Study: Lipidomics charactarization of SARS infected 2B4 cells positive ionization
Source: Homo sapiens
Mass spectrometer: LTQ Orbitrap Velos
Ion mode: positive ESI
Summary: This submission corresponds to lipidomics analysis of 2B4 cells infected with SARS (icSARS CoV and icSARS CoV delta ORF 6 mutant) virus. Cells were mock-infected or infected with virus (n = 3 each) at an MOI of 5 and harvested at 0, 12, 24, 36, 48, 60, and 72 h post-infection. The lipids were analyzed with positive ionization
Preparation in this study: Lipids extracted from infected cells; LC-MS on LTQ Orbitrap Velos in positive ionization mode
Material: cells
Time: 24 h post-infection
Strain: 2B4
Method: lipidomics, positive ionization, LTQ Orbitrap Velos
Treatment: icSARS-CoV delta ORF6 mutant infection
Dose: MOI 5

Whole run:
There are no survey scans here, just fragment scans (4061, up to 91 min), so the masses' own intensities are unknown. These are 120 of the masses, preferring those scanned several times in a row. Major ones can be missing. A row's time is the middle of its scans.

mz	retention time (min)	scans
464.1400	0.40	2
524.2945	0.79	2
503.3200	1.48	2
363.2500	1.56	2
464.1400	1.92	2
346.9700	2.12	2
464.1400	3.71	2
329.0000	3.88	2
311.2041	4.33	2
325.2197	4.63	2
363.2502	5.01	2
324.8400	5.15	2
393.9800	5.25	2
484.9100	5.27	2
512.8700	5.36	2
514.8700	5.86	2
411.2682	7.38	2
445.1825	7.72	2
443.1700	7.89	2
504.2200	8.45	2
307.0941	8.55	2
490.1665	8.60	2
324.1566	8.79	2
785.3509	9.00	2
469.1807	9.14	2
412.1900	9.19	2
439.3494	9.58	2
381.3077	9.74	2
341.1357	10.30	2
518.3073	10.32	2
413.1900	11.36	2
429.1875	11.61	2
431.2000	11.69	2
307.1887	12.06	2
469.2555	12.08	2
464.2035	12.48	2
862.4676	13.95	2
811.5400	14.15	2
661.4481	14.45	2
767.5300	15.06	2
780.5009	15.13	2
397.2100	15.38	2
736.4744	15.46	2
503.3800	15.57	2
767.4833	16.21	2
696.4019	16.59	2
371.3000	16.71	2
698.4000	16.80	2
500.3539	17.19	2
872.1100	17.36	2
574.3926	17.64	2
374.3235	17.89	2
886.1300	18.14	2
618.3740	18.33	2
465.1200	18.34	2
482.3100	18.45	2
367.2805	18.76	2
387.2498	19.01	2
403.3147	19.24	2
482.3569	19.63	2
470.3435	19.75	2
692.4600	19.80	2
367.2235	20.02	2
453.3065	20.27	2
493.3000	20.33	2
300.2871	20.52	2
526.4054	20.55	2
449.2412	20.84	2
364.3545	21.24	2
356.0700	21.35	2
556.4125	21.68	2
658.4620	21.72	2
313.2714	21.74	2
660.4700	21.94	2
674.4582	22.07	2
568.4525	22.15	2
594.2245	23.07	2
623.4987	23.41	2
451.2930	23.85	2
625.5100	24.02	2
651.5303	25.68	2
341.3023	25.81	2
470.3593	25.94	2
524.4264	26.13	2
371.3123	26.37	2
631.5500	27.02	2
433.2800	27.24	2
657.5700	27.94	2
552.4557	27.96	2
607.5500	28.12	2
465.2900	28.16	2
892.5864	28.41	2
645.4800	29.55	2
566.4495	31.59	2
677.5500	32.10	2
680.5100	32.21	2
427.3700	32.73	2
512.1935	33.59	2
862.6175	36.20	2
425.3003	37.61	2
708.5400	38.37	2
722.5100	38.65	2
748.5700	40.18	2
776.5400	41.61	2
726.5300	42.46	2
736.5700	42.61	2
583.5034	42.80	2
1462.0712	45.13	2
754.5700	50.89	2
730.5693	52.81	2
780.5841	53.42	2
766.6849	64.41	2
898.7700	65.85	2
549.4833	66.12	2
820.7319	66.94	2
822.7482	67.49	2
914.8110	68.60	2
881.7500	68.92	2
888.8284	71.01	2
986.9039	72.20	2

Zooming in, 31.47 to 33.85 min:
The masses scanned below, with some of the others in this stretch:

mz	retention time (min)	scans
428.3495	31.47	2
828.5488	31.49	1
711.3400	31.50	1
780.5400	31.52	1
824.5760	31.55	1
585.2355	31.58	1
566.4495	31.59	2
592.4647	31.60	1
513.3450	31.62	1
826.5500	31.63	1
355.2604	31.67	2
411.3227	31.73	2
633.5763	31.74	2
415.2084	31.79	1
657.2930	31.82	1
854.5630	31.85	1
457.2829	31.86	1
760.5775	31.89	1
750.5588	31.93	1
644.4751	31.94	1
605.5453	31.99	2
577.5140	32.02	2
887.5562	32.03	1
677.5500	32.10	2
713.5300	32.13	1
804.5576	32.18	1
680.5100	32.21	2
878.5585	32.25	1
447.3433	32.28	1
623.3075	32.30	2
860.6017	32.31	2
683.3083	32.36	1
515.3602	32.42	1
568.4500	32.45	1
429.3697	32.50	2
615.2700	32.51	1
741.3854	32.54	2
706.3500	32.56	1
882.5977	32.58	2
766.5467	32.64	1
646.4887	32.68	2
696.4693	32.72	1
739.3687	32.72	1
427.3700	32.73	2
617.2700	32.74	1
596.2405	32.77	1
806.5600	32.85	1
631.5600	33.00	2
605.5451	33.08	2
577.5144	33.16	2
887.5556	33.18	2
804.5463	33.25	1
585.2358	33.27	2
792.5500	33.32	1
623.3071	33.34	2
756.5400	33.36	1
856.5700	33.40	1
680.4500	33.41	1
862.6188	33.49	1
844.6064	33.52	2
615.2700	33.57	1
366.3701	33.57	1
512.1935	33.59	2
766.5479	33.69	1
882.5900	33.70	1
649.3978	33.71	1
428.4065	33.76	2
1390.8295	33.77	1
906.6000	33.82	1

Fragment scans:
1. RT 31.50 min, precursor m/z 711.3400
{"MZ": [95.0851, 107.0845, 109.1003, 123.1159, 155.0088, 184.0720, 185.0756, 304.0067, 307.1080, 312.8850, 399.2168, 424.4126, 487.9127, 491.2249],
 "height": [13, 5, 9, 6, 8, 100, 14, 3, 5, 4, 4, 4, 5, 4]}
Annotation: Small ions: 123.1159 C9H15+, 109.1003 C8H13+, 95.0851 C7H11+.

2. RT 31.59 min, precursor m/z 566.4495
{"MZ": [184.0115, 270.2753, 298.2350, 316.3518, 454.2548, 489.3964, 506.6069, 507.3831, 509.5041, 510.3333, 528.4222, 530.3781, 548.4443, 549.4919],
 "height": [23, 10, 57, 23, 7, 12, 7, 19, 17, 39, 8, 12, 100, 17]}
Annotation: Composition C30H65NO6P+; not identified further. This scan alone may not settle the call.

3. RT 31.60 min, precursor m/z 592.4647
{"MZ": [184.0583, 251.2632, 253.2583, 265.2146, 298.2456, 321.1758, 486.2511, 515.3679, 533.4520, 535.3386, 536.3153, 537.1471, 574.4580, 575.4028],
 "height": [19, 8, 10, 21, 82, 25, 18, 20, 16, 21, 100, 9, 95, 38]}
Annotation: Composition C32H67NO6P+; not identified further. This scan alone may not settle the call.

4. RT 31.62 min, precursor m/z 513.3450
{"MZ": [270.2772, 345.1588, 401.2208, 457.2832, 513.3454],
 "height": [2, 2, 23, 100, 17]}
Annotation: Fragment formulas: 457.2832 C28H42O3P+, 401.2208 C24H34O3P+. Best ion formula, uncertain: C32H50O3P+. Confidence 0.72.
Chance of each structure for C32H49O3P [M+H]+: CC(C)COp1oc2c(C(C)(C)C)cc(C(C)(C)C)cc2c2cc(C(C)(C)C)cc(C(C)(C)C)c2o1: 0.12 | CCCCOp1oc2c(C(C)(C)C)cc(C(C)(C)C)cc2c2cc(C(C)(C)C)cc(C(C)(C)C)c2o1 (in silico): 0.08 | CC(C)COp1oc2c(CC(C)C)cc(CC(C)C)cc2c2cc(CC(C)C)cc(CC(C)C)c2o1: 0.04 | not listed: 0.76

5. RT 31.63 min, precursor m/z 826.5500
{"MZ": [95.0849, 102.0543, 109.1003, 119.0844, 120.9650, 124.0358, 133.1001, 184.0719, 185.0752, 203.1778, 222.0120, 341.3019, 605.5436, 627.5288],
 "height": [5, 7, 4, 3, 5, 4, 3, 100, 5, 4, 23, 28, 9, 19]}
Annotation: Small ions: 102.0543 C4H8NO2+, 95.0849 C7H11+.

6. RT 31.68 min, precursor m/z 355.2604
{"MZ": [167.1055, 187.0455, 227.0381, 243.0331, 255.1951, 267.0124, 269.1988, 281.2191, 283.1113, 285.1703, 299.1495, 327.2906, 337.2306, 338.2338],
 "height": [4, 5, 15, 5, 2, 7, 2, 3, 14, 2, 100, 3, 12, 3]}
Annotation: Best ion formula, uncertain: C24H35O2+. This scan alone may not settle the call. Much of the strong signal is not assigned to this ion.

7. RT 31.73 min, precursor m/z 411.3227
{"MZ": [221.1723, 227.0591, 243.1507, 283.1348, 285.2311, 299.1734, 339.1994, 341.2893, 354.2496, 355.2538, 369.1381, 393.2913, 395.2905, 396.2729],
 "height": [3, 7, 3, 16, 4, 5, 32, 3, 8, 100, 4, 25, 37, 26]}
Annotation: Best ion formula, uncertain: C28H43O2+. This scan alone may not settle the call. Much of the strong signal is not assigned to this ion.

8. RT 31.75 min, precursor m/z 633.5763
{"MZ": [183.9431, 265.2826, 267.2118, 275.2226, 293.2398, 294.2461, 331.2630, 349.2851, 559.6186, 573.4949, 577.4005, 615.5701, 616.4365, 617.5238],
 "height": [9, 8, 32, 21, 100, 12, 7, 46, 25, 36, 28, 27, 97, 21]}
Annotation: Best ion formula, uncertain: C41H77O4+. This scan alone may not settle the call.

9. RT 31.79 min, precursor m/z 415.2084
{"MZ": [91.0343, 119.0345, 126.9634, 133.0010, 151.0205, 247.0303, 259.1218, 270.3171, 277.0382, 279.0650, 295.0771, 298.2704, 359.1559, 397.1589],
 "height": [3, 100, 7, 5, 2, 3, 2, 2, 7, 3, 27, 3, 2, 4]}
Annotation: Best ion formula, uncertain: C24H31O6+. This scan alone may not settle the call.

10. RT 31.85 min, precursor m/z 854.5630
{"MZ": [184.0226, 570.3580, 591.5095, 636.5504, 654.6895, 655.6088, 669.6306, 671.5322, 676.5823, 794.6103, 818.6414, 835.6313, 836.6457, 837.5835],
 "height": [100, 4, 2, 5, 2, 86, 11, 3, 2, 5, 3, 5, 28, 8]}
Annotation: Best ion formula, uncertain: C50H81NO8P+. This scan alone may not settle the call.

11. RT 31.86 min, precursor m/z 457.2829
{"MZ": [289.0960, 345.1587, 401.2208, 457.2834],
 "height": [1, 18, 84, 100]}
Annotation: Assigned ions: 401.2208 C24H34O3P+, 345.1587 C20H26O3P+. Ion C28H42O3P+, likely [M+H]+ of C28H41O3P; structure open. Confidence 0.71.
Chance of each structure for C28H41O3P [M+H]+: CC(C)(C)c1cc(C(C)(C)C)c2op(O)oc3c(C(C)(C)C)cc(C(C)(C)C)cc3c2c1: 0.27 | not listed: 0.73

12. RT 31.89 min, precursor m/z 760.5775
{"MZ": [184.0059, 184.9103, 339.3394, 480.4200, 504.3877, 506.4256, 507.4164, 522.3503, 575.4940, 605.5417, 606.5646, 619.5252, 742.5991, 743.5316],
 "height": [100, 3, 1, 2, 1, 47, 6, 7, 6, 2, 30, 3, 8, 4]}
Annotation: Best ion formula, uncertain: C42H83NO8P+. This scan alone may not settle the call. Confidence 0.70.

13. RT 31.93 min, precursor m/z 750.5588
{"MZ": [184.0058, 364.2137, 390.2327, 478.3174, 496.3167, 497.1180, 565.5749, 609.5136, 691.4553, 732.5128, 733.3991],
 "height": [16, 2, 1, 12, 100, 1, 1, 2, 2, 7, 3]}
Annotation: Best ion formula, uncertain: C40H81NO9P+. This scan alone may not settle the call.

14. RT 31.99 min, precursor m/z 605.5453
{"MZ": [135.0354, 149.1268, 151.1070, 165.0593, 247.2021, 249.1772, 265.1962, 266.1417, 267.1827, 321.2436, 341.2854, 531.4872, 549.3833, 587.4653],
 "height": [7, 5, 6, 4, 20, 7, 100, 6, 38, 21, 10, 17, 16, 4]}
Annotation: Composition C39H73O4+; not identified further. This scan alone may not settle the call.

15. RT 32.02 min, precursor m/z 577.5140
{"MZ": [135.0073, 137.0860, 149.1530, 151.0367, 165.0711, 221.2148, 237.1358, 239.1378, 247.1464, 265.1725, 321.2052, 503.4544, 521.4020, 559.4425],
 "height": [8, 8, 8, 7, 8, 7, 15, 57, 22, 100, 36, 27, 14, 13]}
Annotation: Composition C37H69O4+; not identified further. This scan alone may not settle the call.

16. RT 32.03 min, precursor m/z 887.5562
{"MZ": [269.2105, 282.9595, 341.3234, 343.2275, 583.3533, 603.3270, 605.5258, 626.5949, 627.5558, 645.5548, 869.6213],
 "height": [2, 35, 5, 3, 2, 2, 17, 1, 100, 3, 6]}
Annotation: Best ion formula, uncertain: C47H84O13P+. This scan alone may not settle the call.

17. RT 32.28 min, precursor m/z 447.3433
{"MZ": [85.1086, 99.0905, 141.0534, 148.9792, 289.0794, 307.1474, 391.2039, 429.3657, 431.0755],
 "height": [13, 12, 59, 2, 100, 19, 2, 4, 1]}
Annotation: Best ion formula, uncertain: C28H47O4+. This scan alone may not settle the call. Much of the strong signal is not assigned to this ion.

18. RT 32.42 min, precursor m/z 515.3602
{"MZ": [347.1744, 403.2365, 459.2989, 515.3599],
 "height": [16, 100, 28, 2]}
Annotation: Assigned ions: 459.2989 C28H44O3P+, 403.2365 C24H36O3P+, 347.1744 C20H28O3P+. Tentatively Irgafos 38, CCOP(Oc1c(C)cc(C(C)(C)C)cc1C(C)(C)C)Oc1c(C)cc(C(C)(C)C)cc1C(C)(C)C or a related isomer (C32H51O3P, [M+H]+). Confidence 0.52. Class: Benzene and substituted derivatives.
Chance of each structure for C32H51O3P [M+H]+: Irgafos 38, CCOP(Oc1c(C)cc(C(C)(C)C)cc1C(C)(C)C)Oc1c(C)cc(C(C)(C)C)cc1C(C)(C)C: 0.21 | CCCCOP(Oc1ccc(C(C)(C)C)cc1C(C)(C)C)Oc1ccc(C(C)(C)C)cc1C(C)(C)C (in silico): 0.07 | tert-butyl bis(2,4-ditert-butylphenyl) phosphite, CC(C)(C)OP(Oc1ccc(C(C)(C)C)cc1C(C)(C)C)Oc1ccc(C(C)(C)C)cc1C(C)(C)C: 0.07 | not listed: 0.65

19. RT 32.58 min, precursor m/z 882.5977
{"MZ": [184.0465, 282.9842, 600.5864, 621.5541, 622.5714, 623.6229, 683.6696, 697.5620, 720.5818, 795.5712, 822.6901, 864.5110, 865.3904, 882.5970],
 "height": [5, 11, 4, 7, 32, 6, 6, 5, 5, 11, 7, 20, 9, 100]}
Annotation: Best ion formula, uncertain: C45H89NO13P+. Another ion of the same compound would help confirm this.

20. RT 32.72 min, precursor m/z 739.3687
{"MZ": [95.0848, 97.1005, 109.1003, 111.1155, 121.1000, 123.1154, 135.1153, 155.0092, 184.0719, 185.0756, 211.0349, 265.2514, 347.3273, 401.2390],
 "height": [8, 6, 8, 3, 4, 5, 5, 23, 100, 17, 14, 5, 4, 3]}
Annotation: Small ions: 123.1154 C9H15+, 109.1003 C8H13+, 97.1005 C7H13+, 95.0848 C7H11+.

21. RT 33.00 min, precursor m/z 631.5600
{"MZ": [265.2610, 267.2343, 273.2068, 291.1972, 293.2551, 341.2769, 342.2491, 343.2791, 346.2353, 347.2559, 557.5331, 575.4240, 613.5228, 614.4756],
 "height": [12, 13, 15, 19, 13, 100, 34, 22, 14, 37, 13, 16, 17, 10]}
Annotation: Composition C41H75O4+; not identified further. This scan alone may not settle the call.

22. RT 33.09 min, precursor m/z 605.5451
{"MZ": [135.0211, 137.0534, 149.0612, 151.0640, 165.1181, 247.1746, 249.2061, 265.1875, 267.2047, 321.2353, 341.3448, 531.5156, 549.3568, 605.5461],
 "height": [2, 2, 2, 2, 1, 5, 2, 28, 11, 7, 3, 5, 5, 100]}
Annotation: Composition C39H73O4+; not identified further. This scan alone may not settle the call.

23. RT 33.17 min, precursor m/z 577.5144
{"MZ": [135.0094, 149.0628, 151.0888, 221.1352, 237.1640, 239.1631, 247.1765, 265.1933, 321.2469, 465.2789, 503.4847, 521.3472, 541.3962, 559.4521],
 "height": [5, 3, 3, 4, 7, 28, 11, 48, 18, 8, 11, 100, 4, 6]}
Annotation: Best ion formula, uncertain: C37H69O4+. This scan alone may not settle the call.

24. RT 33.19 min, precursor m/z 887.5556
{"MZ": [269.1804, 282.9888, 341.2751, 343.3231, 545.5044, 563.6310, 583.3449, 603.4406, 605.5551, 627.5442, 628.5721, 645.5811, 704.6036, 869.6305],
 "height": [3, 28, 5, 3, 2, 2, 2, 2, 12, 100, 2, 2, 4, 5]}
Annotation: Ion C45H85NaO13P+, likely [M+Na]+ of C45H85O13P; structure open. Confidence 0.93. Class: Glycerophospholipids. This scan alone may not settle the call.

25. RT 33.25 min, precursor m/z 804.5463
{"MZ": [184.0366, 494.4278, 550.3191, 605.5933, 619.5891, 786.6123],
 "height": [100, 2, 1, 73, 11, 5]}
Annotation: Tentatively the lipid PC 38:7 (C46H78NO8P, [M+H]+). This scan alone may not settle the call. Confidence 0.67.

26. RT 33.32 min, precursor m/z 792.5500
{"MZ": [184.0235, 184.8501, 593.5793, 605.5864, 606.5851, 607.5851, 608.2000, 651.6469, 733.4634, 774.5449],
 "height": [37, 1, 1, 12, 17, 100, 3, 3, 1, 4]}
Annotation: Best ion formula, uncertain: C45H79NO8P+. This scan alone may not settle the call.

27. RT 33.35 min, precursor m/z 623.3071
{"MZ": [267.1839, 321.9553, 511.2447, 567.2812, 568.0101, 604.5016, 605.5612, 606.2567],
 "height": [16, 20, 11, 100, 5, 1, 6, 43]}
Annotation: Fragments: 567.2812 C35H39N2O5+, 511.2447 C33H35O5+, 267.1839 C18H23N2+. [M+H]+ of C38H42N2O6; best candidate, uncertain: Tetrandrine, COc1ccc2cc1Oc1ccc(cc1)CC1c3cc(c(OC)cc3CCN1C)Oc1c(OC)c(OC)cc3c1C(C2)N(C)CC3. Confidence 0.52.
Chance of each structure for C38H42N2O6 [M+H]+: Tetrandrine, COc1ccc2cc1Oc1ccc(cc1)CC1c3cc(c(OC)cc3CCN1C)Oc1c(OC)c(OC)cc3c1C(C2)N(C)CC3: 0.52 | Cycleanine, COc1cc2c3c(c1OC)Oc1ccc(cc1)CC1c4c(cc(OC)c(OC)c4Oc4ccc(cc4)CC3N(C)CC2)CCN1C: 0.03 | not listed: 0.45

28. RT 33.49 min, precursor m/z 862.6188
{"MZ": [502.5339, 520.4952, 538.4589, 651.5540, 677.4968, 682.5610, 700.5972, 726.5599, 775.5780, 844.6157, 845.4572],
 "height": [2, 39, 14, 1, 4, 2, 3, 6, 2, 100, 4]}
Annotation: Best ion formula, uncertain: C46H88NO13+.

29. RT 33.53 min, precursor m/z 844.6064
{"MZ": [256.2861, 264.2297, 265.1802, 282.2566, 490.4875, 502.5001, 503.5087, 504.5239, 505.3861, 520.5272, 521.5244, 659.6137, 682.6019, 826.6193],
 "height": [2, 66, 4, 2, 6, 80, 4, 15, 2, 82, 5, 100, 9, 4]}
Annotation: Likely the lipid Hex2Cer 34:1;O2 (C46H87NO13, [M+H-H2O]+). This scan alone may not settle the call. Confidence 0.71.

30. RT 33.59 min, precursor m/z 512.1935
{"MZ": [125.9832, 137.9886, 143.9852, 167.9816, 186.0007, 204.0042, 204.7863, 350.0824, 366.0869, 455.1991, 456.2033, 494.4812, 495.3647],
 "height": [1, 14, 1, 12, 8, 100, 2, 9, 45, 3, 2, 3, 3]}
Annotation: Tentatively globo-H, CC(=O)NC1C(O)OC(CO)C(O)C1OC1OC(CO)C(O)C(O)C1OC1OC(C)C(O)C(O)C1O or a related isomer (C20H35NO15, [M+H-H2O]+). Confidence 0.52. Class: Organooxygen compounds. This scan alone may not settle the call.
Chance of each structure for C20H35NO15 [M+H-H2O]+: globo-H, CC(=O)NC1C(O)OC(CO)C(O)C1OC1OC(CO)C(O)C(O)C1OC1OC(C)C(O)C(O)C1O: 0.28 | Glycan Le-X Trisaccharide, CC(=O)NC1C(O)OC(CO)C(OC2OC(CO)C(O)C(O)C2O)C1OC1OC(C)C(O)C(O)C1O: 0.07 | Glycan Le-A Trisaccharide, CC(=O)NC1C(O)OC(CO)C(OC2OC(C)C(O)C(O)C2O)C1OC1OC(CO)C(O)C(O)C1O: 0.05 | not listed: 0.60

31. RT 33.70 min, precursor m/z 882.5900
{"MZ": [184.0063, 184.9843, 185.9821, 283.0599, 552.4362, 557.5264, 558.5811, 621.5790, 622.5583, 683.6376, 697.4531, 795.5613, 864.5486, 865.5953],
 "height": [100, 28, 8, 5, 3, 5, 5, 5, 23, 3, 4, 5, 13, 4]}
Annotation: Best ion formula, uncertain: C52H85NO8P+. This scan alone may not settle the call. Confidence 0.72.

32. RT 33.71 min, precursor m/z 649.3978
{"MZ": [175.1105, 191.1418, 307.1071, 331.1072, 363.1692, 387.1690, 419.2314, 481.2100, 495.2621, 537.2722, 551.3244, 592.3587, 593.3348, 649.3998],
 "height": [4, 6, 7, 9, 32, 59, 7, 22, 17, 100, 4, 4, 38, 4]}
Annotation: Ranked ion formulas (unconfirmed): C40H58O5P+, score 0.10. Losses from the precursor: C4H8 to 593.3348.

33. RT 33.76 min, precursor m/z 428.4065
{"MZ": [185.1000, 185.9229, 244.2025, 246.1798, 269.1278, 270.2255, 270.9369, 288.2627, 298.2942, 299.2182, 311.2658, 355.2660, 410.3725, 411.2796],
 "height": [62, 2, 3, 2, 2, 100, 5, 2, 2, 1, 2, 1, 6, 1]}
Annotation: Best ion formula, uncertain: C26H54NO3+. This scan alone may not settle the call.

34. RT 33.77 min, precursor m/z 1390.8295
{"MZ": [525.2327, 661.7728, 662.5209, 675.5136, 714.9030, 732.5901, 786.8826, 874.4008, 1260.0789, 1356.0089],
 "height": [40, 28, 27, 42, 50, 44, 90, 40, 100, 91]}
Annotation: Best ion formula, uncertain: C66H124N3O27+. Another ion of the same compound would help confirm this. Much of the strong signal is not assigned to this ion.

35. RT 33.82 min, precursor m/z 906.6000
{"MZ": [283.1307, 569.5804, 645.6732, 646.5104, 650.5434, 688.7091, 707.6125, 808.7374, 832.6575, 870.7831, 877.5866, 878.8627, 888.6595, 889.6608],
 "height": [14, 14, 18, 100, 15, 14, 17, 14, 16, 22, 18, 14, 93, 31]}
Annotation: Fragment formulas: 707.6125 C44H83O6+, 650.5434 C36H77NO6P+, 646.5104 C36H73NO6P+, 569.5804 C37H77O3+, 283.1307 C18H19O3+. Best ion formula, uncertain: C47H89NO13P+.

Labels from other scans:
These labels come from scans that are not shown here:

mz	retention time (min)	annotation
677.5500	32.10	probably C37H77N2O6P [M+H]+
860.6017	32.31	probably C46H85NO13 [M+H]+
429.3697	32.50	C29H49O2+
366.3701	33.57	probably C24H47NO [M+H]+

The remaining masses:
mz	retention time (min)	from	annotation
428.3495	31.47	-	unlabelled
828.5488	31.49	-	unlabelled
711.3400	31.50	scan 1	unlabelled
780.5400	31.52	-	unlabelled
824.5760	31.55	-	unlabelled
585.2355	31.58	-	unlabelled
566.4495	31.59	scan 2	probably C30H65NO6P+
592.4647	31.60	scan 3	probably C32H67NO6P+
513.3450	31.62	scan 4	tentatively C32H50O3P+
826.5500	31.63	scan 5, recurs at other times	unlabelled (perhaps background, or a peak's tail)
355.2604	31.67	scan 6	tentatively C24H35O2+ (the spectrum may be mixed)
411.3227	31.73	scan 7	tentatively C28H43O2+ (the spectrum may be mixed)
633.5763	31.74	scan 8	tentatively C41H77O4+
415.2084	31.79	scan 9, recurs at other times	tentatively C24H31O6+ (perhaps background, or a peak's tail)
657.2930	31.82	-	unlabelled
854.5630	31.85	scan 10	tentatively C50H81NO8P+
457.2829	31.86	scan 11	probably C28H41O3P [M+H]+
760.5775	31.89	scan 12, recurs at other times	tentatively C42H83NO8P+ (perhaps background, or a peak's tail)
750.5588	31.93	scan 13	tentatively C40H81NO9P+
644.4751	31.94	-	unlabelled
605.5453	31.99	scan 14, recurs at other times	probably C39H73O4+ (perhaps background, or a peak's tail)
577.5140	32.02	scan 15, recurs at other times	probably C37H69O4+ (perhaps background, or a peak's tail)
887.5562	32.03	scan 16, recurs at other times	tentatively C47H84O13P+ (perhaps background, or a peak's tail)
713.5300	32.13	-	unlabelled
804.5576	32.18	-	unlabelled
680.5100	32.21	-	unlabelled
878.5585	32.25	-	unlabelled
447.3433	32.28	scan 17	tentatively C28H47O4+ (the spectrum may be mixed)
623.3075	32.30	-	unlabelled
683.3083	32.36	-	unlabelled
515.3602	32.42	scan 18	tentatively Irgafos 38 or an isomer, C32H51O3P [M+H]+, usually a lab contaminant
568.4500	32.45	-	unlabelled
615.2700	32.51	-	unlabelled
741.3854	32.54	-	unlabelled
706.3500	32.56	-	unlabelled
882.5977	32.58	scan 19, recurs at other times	tentatively C45H89NO13P+ (perhaps background, or a peak's tail)
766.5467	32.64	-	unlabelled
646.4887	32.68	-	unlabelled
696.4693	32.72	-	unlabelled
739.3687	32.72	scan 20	unlabelled
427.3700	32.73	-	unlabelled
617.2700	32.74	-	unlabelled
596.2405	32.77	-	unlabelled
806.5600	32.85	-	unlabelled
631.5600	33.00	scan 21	probably C41H75O4+
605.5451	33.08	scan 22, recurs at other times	probably C39H73O4+ (perhaps background, or a peak's tail)
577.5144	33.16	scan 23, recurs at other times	tentatively C37H69O4+ (perhaps background, or a peak's tail)
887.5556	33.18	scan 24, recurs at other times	probably C45H85O13P [M+Na]+ (perhaps background, or a peak's tail)
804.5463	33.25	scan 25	tentatively PC 38:7, C46H78NO8P [M+H]+
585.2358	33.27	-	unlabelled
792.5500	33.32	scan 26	tentatively C45H79NO8P+
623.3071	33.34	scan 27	tentatively Tetrandrine, C38H42N2O6 [M+H]+
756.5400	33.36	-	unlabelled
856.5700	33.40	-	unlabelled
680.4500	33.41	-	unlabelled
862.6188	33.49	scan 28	tentatively C46H88NO13+
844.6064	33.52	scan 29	likely Hex2Cer 34:1;O2, C46H87NO13 [M+H-H2O]+
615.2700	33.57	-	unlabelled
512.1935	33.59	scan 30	tentatively globo-H or an isomer, C20H35NO15 [M+H-H2O]+
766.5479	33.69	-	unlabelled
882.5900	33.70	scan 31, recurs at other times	tentatively C52H85NO8P+ (perhaps background, or a peak's tail)
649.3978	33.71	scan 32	unlabelled
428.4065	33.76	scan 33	tentatively C26H54NO3+
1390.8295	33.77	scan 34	tentatively C66H124N3O27+ (the spectrum may be mixed)
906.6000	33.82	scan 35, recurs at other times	tentatively C47H89NO13P+ (perhaps background, or a peak's tail)